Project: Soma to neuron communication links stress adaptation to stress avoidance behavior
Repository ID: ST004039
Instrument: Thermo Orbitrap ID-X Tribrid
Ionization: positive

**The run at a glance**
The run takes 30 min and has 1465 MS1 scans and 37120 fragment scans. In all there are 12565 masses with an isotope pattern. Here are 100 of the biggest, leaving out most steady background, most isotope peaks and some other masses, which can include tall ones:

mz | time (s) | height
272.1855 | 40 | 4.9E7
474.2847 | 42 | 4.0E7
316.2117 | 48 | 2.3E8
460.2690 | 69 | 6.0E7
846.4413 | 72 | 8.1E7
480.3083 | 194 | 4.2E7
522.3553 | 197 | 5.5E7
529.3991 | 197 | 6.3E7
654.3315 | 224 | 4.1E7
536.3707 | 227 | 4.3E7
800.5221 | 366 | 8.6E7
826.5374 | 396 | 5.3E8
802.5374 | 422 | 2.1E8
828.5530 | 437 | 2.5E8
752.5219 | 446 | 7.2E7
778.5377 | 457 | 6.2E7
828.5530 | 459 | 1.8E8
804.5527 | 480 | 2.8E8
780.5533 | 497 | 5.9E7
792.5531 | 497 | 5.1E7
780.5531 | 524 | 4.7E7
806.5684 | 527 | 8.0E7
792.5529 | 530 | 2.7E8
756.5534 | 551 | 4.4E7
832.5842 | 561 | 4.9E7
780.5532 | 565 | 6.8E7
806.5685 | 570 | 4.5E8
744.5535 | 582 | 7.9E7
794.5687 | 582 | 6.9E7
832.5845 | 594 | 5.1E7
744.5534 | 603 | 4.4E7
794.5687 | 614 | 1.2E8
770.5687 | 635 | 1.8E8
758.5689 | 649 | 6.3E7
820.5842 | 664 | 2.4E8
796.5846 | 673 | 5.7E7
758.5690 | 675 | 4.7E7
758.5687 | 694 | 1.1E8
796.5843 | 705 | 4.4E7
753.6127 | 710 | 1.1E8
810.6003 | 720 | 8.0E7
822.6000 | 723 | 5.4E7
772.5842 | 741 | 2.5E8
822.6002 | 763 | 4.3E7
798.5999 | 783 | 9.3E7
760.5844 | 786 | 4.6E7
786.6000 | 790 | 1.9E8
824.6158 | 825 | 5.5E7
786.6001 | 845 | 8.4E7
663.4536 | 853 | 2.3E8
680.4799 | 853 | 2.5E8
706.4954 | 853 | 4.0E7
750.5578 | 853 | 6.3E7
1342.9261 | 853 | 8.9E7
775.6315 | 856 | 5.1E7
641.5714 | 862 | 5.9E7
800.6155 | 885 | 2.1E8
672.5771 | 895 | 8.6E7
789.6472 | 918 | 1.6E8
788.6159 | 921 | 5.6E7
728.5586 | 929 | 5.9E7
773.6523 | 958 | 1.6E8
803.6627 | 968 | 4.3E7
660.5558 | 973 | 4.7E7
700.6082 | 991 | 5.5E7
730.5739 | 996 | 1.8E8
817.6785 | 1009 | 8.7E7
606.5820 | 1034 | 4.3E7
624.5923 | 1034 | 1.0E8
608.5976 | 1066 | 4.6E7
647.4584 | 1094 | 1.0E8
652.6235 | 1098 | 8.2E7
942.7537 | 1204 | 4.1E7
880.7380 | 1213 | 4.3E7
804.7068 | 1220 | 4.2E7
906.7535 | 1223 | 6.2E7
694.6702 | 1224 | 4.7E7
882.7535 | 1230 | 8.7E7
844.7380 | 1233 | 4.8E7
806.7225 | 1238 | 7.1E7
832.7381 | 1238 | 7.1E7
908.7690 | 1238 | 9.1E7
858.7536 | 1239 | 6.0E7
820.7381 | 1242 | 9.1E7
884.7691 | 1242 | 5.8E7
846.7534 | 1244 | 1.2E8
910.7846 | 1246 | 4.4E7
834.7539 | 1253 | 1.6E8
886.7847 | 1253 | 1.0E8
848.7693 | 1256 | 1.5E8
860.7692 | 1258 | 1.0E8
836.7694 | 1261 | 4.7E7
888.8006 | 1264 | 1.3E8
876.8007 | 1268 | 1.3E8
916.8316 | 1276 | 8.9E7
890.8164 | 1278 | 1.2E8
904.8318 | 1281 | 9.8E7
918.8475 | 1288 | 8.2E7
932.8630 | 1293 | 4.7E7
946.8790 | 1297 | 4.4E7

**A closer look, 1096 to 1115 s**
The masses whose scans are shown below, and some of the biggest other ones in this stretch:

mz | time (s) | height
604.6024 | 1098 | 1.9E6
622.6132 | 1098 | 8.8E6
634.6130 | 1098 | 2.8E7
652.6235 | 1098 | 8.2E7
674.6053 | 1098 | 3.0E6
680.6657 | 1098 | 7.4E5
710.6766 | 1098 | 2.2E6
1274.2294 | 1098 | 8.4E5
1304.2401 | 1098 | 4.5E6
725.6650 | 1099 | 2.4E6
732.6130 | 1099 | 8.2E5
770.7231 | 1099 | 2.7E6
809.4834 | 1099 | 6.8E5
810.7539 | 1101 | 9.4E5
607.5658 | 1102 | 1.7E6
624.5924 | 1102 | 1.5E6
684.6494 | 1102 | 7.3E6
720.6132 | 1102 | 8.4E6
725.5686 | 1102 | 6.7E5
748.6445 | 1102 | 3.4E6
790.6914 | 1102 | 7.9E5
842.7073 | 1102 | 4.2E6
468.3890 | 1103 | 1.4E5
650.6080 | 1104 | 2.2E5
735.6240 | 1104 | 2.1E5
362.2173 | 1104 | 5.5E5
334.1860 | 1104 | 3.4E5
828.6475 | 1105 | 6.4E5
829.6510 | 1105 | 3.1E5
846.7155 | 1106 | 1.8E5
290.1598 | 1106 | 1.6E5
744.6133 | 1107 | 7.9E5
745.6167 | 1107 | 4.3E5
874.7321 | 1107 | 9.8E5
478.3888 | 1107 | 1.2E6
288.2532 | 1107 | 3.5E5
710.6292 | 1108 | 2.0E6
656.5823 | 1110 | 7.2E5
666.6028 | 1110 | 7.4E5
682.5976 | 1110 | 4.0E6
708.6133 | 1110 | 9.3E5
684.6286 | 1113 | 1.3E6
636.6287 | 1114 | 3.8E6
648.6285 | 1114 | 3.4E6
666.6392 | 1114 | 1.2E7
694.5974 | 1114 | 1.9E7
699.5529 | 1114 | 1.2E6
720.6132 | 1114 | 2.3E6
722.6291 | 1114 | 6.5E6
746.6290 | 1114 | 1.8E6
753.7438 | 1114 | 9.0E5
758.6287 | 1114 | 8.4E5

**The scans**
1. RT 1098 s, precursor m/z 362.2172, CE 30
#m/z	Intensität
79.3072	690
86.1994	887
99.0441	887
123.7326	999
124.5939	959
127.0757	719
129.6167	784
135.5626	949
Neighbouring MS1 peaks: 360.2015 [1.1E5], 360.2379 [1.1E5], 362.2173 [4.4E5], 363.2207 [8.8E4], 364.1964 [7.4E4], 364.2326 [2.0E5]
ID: Ion formula probably C17H32NO7+. This scan alone may not settle the call. Much of the strong signal is not assigned to this ion.

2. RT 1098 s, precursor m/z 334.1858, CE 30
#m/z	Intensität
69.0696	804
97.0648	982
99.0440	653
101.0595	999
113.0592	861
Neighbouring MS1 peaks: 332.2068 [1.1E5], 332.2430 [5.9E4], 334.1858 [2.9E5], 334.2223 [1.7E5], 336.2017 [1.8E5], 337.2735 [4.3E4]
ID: The ion is C15H28NO7+.

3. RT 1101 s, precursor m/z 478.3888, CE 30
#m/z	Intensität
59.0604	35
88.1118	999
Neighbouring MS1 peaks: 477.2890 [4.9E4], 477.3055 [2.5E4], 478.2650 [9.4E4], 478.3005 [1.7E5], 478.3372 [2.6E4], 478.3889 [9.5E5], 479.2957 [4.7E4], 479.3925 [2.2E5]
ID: Ion formula probably C29H52NO4+. Class: Steroids and steroid derivatives.

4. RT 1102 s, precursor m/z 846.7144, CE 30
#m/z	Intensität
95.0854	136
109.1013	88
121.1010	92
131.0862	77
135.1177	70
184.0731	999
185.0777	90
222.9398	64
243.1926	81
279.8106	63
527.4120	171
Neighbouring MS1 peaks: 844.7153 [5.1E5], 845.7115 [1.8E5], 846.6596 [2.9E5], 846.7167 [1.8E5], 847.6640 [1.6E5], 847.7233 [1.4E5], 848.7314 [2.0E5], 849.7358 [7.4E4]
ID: Ion formula probably C48H98N2O7P+. What was isolated is the M+1 isotope of that ion. The spectrum may be mixed.

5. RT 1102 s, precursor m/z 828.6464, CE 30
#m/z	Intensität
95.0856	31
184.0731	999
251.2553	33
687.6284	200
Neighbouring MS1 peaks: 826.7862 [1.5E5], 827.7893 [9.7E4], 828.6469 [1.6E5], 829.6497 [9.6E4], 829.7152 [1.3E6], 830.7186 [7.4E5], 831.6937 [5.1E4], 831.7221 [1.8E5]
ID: The ion is C47H91NO8P+. Class: Glycerophospholipids.

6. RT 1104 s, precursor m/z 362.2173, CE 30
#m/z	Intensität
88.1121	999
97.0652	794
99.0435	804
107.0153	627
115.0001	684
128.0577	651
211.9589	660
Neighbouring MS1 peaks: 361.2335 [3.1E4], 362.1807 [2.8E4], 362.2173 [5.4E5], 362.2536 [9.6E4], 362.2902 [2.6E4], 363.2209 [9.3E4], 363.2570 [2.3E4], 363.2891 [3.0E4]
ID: Ion formula probably C17H32NO7+. This scan alone may not settle the call. Much of the strong signal is not assigned to this ion.

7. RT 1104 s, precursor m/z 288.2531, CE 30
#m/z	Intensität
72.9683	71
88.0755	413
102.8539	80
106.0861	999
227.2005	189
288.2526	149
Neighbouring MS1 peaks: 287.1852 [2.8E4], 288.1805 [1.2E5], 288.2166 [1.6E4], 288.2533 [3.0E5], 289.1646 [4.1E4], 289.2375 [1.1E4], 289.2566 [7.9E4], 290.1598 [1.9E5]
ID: Lauryl diethanolamide, CCCCCCCCCCCC(=O)N(CCO)CCO or a close isomer (C16H33NO3, [M+H]+). Class: Fatty Acyls.
Ranked candidates for C16H33NO3 [M+H]+:
Lauryl diethanolamide, CCCCCCCCCCCC(=O)N(CCO)CCO (16%)
other (84%)

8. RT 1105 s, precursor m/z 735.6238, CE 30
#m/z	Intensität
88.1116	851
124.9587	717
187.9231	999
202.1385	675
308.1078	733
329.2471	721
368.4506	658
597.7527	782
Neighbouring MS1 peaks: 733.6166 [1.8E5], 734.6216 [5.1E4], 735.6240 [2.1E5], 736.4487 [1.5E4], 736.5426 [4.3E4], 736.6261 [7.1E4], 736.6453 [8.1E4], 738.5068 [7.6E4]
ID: Ion formula probably C44H83N2O6+. Another ion of the same compound would help confirm this. Much of the strong signal is not assigned to this ion.

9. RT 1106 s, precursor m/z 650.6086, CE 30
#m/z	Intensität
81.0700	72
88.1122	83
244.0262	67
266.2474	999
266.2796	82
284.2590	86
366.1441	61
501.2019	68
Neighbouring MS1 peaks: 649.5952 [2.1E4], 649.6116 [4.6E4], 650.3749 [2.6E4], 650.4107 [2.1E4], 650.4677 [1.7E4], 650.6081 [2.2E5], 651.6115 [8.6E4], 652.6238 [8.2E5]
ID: By mass alone: 88.1122 C5H14N+, 81.0700 C6H9+. Ranked ion formulas (unconfirmed): C41H80NO4+ 0.85. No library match.

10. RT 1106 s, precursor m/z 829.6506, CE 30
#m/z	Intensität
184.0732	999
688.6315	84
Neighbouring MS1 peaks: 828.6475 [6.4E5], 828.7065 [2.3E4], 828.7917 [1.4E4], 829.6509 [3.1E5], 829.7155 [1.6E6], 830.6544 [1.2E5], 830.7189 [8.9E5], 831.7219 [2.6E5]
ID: Ion formula probably C47H91NO8P+. What was isolated is the M+1 isotope of that ion. The spectrum may be mixed.

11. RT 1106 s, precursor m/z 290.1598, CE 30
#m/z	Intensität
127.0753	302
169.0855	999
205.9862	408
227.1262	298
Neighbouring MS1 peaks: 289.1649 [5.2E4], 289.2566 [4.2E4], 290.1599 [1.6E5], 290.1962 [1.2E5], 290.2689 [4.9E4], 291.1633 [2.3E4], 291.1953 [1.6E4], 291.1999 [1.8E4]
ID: The ion is C13H24NO6+. This scan alone may not settle the call. The spectrum may be mixed.

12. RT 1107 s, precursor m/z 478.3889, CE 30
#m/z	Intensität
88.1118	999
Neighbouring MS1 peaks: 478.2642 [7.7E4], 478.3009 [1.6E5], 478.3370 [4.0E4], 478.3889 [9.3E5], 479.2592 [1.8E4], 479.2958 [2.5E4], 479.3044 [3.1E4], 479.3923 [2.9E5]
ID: The ion is C29H52NO4+. Class: Steroids and steroid derivatives.

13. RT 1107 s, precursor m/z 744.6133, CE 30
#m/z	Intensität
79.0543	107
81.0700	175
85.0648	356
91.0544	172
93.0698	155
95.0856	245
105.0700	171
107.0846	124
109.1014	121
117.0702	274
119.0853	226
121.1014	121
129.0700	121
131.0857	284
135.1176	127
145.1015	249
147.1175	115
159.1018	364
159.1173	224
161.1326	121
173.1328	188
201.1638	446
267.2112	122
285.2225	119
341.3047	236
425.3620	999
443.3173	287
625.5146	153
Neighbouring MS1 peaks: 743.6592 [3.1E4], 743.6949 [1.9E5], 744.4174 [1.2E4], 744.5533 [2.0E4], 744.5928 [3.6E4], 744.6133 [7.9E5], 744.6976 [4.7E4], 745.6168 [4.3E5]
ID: Ion formula probably C46H82NO6+.

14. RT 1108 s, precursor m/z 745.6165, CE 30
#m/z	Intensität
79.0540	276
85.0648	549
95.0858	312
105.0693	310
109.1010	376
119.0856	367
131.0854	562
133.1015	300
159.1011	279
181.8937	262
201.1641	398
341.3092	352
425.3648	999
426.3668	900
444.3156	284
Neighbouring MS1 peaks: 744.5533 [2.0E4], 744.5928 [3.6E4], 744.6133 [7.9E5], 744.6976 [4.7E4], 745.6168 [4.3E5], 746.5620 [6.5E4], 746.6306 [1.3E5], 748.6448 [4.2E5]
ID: Ion formula probably C46H82NO6+. What was isolated is the M+1 isotope of that ion.

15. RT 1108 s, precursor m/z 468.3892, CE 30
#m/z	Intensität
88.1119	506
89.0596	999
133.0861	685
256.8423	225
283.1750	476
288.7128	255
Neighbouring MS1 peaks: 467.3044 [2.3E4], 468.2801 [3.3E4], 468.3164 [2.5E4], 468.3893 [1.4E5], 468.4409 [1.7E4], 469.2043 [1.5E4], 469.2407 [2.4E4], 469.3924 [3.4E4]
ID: Ion formula probably C24H54NO7+. Class: Organooxygen compounds.

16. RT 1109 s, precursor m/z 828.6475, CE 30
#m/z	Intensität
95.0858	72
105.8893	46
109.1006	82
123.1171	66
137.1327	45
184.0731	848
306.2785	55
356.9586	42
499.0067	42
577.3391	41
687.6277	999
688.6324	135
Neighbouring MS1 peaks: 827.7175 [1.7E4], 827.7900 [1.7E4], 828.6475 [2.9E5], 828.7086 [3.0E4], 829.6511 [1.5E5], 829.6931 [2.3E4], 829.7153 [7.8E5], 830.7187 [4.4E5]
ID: The ion is C47H91NO8P+. Class: Glycerophospholipids.

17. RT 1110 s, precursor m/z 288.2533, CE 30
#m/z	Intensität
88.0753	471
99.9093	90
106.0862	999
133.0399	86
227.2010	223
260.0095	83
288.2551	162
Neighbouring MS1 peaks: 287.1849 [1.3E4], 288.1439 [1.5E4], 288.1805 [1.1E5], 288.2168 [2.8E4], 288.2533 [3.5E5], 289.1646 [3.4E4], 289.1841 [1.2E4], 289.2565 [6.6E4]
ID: Lauryl diethanolamide, CCCCCCCCCCCC(=O)N(CCO)CCO or a close isomer (C16H33NO3, [M+H]+). Class: Fatty Acyls.
Ranked candidates for C16H33NO3 [M+H]+:
Lauryl diethanolamide, CCCCCCCCCCCC(=O)N(CCO)CCO (16%)
other (84%)

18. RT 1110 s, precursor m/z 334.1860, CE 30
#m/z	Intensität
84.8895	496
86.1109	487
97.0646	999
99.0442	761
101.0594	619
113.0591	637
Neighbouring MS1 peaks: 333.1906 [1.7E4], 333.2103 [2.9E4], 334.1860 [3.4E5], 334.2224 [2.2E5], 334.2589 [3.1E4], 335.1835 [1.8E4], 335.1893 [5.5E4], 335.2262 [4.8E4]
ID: Ion formula probably C15H28NO7+.

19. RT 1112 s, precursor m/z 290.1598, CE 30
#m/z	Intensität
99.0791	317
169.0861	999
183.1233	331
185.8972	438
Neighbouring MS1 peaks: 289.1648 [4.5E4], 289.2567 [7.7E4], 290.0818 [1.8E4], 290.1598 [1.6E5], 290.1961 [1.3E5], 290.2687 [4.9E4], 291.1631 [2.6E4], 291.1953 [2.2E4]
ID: The ion is C13H24NO6+. This scan alone may not settle the call. The spectrum may be mixed.

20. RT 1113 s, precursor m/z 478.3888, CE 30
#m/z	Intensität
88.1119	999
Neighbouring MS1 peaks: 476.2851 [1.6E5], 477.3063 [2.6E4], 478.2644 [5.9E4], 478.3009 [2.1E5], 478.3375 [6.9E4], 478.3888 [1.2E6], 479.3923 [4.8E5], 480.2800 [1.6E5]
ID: Ion formula probably C29H52NO4+. Class: Steroids and steroid derivatives.

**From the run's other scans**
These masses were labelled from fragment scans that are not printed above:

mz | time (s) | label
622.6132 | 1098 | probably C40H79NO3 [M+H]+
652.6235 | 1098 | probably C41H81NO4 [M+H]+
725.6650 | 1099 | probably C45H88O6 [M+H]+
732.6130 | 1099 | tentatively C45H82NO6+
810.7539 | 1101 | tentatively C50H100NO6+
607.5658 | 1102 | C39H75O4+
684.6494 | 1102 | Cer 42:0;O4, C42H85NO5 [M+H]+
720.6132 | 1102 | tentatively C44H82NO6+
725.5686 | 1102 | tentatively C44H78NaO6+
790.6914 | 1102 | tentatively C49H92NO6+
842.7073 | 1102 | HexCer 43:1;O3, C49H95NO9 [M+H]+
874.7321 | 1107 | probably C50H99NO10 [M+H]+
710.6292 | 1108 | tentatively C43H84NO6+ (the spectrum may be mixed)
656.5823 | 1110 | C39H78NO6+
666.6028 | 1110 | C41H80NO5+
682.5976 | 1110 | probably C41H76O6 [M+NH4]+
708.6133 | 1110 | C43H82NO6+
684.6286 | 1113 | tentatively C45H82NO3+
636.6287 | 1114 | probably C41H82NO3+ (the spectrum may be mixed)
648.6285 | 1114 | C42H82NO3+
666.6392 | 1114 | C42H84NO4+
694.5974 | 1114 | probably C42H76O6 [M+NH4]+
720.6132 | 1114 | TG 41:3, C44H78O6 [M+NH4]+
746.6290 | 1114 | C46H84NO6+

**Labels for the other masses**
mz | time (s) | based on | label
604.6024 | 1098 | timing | probably [M+H-H2O]+ of the molecule that gives 622.6132 (C40H79NO3)
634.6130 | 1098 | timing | probably [M+H-H2O]+ of the molecule that gives 652.6235 (C41H81NO4)
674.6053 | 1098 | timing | probably [M+Na]+ of the molecule that gives 652.6235 (C41H81NO4)
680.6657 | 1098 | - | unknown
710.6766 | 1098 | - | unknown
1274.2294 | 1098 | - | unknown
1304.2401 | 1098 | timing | probably [2M+H]+ of the molecule that gives 652.6235 (C41H81NO4)
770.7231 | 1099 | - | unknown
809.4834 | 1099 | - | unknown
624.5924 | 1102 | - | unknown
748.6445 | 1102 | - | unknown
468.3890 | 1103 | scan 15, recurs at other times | tentatively C24H54NO7+ (perhaps background, or a peak's tail)
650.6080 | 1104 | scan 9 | unknown
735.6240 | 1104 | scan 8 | tentatively C44H83N2O6+ (the spectrum may be mixed)
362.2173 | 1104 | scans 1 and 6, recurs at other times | tentatively C17H32NO7+ (the spectrum may be mixed) (perhaps background, or a peak's tail)
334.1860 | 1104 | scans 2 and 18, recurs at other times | C15H28NO7+ (perhaps background, or a peak's tail)
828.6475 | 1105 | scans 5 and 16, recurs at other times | C47H91NO8P+ (perhaps background, or a peak's tail)
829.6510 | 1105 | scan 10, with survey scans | probably an isotope peak of 828.6475
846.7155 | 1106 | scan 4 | perhaps an isotope peak of C48H98N2O7P+
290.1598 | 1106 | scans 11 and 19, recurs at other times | probably C13H24NO6+ (the spectrum may be mixed) (perhaps background, or a peak's tail)
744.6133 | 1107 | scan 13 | tentatively C46H82NO6+
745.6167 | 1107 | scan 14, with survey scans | probably an isotope peak of 744.6133
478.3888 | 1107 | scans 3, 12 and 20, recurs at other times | tentatively C29H52NO4+ (perhaps background, or a peak's tail)
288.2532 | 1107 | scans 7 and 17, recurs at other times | Lauryl diethanolamide or an isomer, C16H33NO3 [M+H]+, usually a lab contaminant (perhaps background, or a peak's tail)
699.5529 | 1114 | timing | probably [M+Na]+ of the molecule that gives 694.5974 (C42H76O6)
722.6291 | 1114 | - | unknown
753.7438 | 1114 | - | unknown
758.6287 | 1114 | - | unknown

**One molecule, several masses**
- At 1098 s, 4 masses probably come from one molecule, C41H81NO4: 652.6235 [M+H]+, 674.6053 [M+Na]+, 634.6130 [M+H-H2O]+ and 1304.2401 [2M+H]+.
- At 1098 s, 2 masses probably come from one molecule, C40H79NO3: 622.6132 [M+H]+ and 604.6024 [M+H-H2O]+.
- At 1114 s, 2 masses probably come from one molecule, C42H76O6: 694.5974 [M+NH4]+ and 699.5529 [M+Na]+.